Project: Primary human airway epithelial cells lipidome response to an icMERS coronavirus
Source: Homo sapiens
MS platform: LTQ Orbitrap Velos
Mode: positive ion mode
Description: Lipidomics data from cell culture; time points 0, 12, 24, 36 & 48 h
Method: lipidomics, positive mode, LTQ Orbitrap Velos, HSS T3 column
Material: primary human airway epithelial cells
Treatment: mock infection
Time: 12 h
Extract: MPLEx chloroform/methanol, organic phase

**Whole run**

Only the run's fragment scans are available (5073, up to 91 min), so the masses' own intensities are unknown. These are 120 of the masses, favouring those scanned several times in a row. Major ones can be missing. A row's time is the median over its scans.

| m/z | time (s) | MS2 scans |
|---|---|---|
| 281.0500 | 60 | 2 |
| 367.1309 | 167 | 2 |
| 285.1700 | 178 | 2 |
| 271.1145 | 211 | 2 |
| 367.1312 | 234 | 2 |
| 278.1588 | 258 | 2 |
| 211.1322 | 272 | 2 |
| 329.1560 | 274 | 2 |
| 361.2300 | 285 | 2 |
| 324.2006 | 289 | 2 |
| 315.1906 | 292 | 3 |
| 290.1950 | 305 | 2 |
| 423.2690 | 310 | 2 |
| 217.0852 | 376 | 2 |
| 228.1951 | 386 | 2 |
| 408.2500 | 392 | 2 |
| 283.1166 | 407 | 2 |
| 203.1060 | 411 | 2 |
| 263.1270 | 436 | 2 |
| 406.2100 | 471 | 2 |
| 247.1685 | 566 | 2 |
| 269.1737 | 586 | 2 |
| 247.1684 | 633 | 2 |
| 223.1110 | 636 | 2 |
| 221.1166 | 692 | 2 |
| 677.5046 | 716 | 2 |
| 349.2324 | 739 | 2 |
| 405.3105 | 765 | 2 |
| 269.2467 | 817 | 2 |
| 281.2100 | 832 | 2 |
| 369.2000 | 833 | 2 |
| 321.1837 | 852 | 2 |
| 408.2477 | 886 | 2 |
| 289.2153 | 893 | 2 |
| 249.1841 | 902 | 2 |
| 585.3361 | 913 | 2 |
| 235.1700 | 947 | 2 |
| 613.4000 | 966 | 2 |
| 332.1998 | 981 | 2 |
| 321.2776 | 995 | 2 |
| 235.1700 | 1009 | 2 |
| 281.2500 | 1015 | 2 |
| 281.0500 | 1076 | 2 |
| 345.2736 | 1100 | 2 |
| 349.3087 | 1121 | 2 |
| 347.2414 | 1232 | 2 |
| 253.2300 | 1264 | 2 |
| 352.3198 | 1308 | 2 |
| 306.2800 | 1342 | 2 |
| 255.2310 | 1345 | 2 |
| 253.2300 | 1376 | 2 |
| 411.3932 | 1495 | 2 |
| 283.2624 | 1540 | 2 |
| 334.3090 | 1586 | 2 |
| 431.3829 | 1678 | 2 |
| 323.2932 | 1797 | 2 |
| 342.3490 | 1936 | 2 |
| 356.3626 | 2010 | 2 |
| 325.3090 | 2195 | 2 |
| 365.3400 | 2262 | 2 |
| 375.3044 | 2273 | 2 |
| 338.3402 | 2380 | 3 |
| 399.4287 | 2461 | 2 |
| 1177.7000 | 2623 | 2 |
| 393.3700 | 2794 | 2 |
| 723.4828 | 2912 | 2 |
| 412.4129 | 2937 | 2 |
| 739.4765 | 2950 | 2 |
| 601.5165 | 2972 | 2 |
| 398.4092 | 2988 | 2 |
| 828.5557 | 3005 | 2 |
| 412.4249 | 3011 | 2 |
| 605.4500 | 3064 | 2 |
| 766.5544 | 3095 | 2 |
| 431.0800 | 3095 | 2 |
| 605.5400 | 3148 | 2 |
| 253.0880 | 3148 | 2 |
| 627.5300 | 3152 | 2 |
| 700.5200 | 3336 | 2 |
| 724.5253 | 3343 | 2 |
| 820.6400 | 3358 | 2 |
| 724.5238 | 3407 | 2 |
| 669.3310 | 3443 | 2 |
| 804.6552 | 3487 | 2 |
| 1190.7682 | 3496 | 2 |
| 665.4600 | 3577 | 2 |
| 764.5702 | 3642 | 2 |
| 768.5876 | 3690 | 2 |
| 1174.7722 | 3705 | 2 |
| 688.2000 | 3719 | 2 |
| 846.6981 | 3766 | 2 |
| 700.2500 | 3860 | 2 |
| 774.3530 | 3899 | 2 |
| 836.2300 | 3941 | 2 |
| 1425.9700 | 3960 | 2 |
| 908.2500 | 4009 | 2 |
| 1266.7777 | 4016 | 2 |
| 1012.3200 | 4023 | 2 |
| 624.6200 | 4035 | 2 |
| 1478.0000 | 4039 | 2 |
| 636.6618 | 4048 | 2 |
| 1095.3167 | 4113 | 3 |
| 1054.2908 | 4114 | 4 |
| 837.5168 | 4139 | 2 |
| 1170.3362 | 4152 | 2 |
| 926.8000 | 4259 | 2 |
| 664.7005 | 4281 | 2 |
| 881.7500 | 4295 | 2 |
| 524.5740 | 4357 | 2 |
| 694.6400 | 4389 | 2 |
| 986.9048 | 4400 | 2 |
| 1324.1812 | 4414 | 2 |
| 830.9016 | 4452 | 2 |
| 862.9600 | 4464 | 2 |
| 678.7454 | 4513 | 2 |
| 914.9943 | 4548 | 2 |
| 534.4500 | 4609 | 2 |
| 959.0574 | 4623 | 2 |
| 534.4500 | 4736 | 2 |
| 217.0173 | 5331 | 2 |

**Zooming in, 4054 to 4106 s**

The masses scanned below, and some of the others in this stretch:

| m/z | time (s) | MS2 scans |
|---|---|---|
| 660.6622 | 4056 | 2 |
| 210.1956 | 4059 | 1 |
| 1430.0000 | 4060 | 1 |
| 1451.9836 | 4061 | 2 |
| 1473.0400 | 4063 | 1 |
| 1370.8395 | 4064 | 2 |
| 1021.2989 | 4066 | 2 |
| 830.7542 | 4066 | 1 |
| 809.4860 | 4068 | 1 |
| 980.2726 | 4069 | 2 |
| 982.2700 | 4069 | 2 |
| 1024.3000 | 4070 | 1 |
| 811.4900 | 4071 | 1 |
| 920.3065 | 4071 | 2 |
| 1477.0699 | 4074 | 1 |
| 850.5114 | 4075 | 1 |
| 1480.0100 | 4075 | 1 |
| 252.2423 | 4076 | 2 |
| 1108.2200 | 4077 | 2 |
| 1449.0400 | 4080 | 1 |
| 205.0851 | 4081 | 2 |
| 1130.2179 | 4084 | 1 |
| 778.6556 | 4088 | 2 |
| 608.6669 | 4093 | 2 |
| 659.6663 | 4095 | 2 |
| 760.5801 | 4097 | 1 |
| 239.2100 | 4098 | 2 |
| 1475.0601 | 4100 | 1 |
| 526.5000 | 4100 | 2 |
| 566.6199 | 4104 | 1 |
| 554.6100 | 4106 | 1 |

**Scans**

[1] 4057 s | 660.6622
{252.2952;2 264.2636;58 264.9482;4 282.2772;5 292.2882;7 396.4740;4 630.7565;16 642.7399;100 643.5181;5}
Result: Tentative composition C44H86NO2+. Some main peaks are unassigned, so the spectrum may be mixed.

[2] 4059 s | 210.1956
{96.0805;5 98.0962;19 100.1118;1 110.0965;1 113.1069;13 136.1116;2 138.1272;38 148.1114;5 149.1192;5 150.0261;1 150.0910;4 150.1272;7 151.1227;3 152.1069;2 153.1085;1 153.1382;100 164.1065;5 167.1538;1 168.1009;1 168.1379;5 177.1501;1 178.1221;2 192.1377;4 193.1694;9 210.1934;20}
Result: Likely formula C12H23N3 ([M+H]+, ion C12H24N3+). Estimated probability 0.85.
Peaks: 96.0805 C6H10N+; 98.0962 C6H12N+; 113.1069 C6H13N2+; 138.1272 C9H16N+; 150.1272 C10H16N+; 153.1382 C9H17N2+; 193.1694 C12H21N2+

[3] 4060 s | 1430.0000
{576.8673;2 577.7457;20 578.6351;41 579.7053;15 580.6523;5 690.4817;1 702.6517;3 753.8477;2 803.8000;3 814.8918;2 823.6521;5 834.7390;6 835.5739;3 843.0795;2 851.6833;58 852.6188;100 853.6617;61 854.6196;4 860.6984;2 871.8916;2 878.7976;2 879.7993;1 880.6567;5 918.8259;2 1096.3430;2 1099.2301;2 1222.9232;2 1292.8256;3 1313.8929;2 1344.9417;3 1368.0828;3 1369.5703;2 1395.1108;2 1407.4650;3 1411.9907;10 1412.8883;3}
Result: Tentative composition C79H147O17P2+. This ion alone may not settle the call. Some main peaks are unassigned, so the spectrum may be mixed.

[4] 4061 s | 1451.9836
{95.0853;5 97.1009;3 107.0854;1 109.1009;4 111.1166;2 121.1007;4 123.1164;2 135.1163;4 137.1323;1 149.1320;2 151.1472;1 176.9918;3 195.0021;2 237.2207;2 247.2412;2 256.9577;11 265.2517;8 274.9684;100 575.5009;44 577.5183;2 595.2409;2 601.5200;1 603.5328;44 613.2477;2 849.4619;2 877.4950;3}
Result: Likely formula C79H146O17P2 ([M+Na]+, ion C79H146NaO17P2+). Estimated probability 0.79. Likely class: Glycerophospholipids.
Peaks: 95.0853 C7H11+; 121.1007 C9H13+; 135.1163 C10H15+; 256.9577 C3H8NaO8P2+; 265.2517 C18H33O+; 274.9684 C3H10NaO9P2+

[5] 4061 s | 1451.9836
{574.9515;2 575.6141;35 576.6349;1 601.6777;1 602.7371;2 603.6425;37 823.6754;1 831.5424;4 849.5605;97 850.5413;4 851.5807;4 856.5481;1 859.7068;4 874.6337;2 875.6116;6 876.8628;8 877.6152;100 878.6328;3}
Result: Tentative composition C79H146NaO17P2+. This scan alone may not settle the call. Some main peaks are unassigned, so the spectrum may be mixed.

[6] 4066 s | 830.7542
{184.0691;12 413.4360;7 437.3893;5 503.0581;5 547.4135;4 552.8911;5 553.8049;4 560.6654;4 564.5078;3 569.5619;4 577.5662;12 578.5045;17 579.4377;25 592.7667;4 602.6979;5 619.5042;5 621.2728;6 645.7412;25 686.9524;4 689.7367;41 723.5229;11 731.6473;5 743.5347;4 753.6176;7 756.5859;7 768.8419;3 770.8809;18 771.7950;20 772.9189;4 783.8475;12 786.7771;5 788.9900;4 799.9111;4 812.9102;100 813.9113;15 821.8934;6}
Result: Tentative composition C53H100NO5+.

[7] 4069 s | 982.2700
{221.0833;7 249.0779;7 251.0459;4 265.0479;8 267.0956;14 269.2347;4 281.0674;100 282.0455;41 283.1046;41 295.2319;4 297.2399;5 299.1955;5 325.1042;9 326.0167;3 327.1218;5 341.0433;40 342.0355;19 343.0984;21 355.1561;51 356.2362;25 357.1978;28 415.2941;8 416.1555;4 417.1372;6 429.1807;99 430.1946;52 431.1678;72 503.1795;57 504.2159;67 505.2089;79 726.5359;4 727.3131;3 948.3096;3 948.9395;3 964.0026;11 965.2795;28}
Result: Likely siloxane background ion. This scan alone may not settle the call. Estimated probability 0.93.

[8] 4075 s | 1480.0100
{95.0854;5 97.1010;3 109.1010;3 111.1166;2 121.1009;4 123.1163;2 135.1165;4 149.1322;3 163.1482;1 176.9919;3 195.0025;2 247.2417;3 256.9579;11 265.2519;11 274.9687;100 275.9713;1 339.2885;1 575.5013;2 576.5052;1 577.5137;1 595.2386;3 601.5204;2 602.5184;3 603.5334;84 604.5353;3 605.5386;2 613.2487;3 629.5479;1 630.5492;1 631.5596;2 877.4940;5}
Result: Likely formula C81H150O17P2 ([M+Na]+, ion C81H150NaO17P2+). Estimated probability 0.74. Likely class: Glycerophospholipids.
Peaks: 95.0854 C7H11+; 256.9579 C3H8NaO8P2+; 265.2519 C18H33O+; 274.9687 C3H10NaO9P2+

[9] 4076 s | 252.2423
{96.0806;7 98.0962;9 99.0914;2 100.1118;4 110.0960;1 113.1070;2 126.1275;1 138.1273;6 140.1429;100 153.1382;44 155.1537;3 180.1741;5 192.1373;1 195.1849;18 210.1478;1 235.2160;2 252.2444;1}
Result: Likely formula C15H29N3 ([M+H]+, ion C15H30N3+). Estimated probability 0.98.
Peaks: 96.0806 C6H10N+; 98.0962 C6H12N+; 138.1273 C9H16N+; 140.1429 C9H18N+; 153.1382 C9H17N2+; 180.1741 C12H22N+; 195.1849 C12H23N2+; 252.2444 C15H30N3+ precursor

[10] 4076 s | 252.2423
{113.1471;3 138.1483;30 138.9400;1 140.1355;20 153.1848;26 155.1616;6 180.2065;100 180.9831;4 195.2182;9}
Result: Composition C15H30N3+; not identified further. This scan alone may not settle the call. Some main peaks are unassigned, so the spectrum may be mixed.

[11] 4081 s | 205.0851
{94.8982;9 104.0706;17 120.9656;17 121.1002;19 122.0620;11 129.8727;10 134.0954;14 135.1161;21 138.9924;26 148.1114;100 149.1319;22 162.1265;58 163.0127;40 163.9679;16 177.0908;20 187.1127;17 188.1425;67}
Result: Tentative composition C12H13O3+. This spectrum alone may not be enough to confirm it.

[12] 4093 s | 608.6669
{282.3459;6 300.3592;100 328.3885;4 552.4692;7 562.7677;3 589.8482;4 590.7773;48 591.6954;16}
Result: Tentative composition C41H86NO+.

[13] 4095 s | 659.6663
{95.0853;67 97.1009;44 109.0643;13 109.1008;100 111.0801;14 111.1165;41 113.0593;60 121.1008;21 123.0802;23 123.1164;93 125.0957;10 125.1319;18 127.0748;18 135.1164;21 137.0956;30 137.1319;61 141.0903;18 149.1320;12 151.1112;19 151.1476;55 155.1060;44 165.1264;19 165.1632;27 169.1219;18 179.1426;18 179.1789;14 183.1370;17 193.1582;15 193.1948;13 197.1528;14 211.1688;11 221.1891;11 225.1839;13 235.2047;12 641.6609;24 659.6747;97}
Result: Ranked ion formulas (unconfirmed): C45H87O2+ 0.90. Under C45H87O2+: fragments: 641.6609 C45H85O+, 235.2047 C16H27O+, 225.1839 C14H25O2+, 221.1891 C15H25O+, 211.1688 C13H23O2+, 197.1528 C12H21O2+, 193.1948 C14H25+, 193.1582 C13H21O+, 183.1370 C11H19O2+, 179.1789 C13H23+, 179.1426 C12H19O+, 169.1219 C10H17O2+, 165.1632 C12H21+, 165.1264 C11H17O+, 155.1060 C9H15O2+, 151.1476 C11H19+, 151.1112 C10H15O+, 149.1320 C11H17+, 141.0903 C8H13O2+, 137.1319 C10H17+, 137.0956 C9H13O+, 135.1164 C10H15+, 127.0748 C7H11O2+, 125.1319 C9H17+, 125.0957 C8H13O+, 123.1164 C9H15+, 123.0802 C8H11O+, 121.1008 C9H13+, 113.0593 C6H9O2+, 111.1165 C8H15+, 111.0801 C7H11O+, 109.1008 C8H13+, 109.0643 C7H9O+, 97.1009 C7H13+, 95.0853 C7H11+.

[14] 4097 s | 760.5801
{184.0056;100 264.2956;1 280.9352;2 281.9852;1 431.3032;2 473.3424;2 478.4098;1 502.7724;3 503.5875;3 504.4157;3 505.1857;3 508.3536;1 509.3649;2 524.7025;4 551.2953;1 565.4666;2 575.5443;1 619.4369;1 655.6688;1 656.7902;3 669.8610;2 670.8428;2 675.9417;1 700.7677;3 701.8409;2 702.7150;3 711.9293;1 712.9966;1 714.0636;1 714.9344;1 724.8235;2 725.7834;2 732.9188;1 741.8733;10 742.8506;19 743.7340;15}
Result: Tentative composition C42H83NO8P+. This scan alone may not settle the call.

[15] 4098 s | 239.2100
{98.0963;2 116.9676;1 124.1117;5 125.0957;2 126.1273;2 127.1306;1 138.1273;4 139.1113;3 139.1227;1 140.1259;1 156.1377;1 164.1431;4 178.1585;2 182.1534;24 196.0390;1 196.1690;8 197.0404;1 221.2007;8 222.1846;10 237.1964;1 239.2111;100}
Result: Likely formula C14H26N2O ([M+H]+, ion C14H27N2O+). Estimated probability 0.72.
Peaks: 98.0963 C6H12N+; 124.1117 C8H14N+; 125.0957 C8H13O+; 126.1273 C8H16N+; 138.1273 C9H16N+; 139.1113 C9H15O+; 139.1227 C8H15N2+; 164.1431 C11H18N+; 178.1585 C12H20N+; 182.1534 C11H20NO+; 196.1690 C12H22NO+; 221.2007 C14H25N2+; 222.1846 C14H24NO+; 239.2111 C14H27N2O+ precursor

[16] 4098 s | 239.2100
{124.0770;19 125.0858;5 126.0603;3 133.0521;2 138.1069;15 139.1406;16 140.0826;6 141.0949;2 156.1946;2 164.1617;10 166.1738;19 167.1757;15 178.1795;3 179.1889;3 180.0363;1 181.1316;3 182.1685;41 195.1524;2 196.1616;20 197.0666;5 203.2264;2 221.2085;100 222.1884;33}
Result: Composition C14H27N2O+; not identified further. This scan alone may not settle the call. Some main peaks are unassigned, so the spectrum may be mixed.

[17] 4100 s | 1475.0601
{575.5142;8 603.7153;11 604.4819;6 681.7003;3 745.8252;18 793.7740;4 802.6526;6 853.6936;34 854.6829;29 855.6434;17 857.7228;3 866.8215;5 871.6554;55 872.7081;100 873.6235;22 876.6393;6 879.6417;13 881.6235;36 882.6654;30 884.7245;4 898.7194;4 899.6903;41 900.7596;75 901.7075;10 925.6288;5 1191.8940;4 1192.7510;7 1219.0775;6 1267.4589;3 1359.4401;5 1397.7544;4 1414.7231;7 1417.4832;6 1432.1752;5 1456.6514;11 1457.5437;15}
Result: Tentative composition C81H154NO17P2+. This ion alone may not settle the call. Some main peaks are unassigned, so the spectrum may be mixed.

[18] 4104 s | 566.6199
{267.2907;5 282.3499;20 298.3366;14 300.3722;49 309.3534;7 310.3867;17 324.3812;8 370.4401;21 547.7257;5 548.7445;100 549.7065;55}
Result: Tentative composition C38H80NO+. This scan alone may not settle the call.

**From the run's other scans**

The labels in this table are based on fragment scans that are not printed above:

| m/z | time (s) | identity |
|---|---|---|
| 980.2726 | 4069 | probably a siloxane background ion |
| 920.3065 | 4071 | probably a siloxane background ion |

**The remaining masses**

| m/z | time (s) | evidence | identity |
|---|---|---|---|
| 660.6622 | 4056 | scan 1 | tentatively C44H86NO2+ (the spectrum may be mixed) |
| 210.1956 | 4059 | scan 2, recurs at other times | probably C12H23N3 [M+H]+ (perhaps background, or a peak's tail) |
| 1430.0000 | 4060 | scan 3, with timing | probably [M+H]+ of the molecule that gives 1451.9836 (C79H146O17P2) |
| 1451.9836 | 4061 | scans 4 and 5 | probably C79H146O17P2 [M+Na]+ |
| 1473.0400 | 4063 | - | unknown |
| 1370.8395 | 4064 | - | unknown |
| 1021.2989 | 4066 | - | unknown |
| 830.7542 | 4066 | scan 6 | tentatively C53H100NO5+ |
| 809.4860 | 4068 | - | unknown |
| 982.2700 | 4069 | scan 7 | probably a siloxane background ion |
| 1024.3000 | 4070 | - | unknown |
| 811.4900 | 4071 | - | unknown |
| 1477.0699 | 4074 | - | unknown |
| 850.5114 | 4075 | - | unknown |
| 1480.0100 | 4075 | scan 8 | probably C81H150O17P2 [M+Na]+ |
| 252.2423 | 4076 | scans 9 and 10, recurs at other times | probably C15H29N3 [M+H]+ (perhaps background, or a peak's tail) |
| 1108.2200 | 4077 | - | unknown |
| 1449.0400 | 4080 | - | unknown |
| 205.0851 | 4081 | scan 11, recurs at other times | tentatively C12H13O3+ (perhaps background, or a peak's tail) |
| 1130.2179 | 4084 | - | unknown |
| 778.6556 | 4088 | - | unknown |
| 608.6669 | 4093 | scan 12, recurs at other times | tentatively C41H86NO+ (perhaps background, or a peak's tail) |
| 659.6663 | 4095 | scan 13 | unknown |
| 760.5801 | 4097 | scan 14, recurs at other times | tentatively C42H83NO8P+ (perhaps background, or a peak's tail) |
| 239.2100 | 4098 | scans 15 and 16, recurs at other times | probably C14H26N2O [M+H]+ (perhaps background, or a peak's tail) |
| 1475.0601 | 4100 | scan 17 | tentatively C81H154NO17P2+ (the spectrum may be mixed) |
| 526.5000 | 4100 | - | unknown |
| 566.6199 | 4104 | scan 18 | tentatively C38H80NO+ |
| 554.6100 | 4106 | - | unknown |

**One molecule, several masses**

- At 4061 s, 2 masses probably come from one molecule, C79H146O17P2: 1451.9836 [M+Na]+ and 1430.0000 [M+H]+.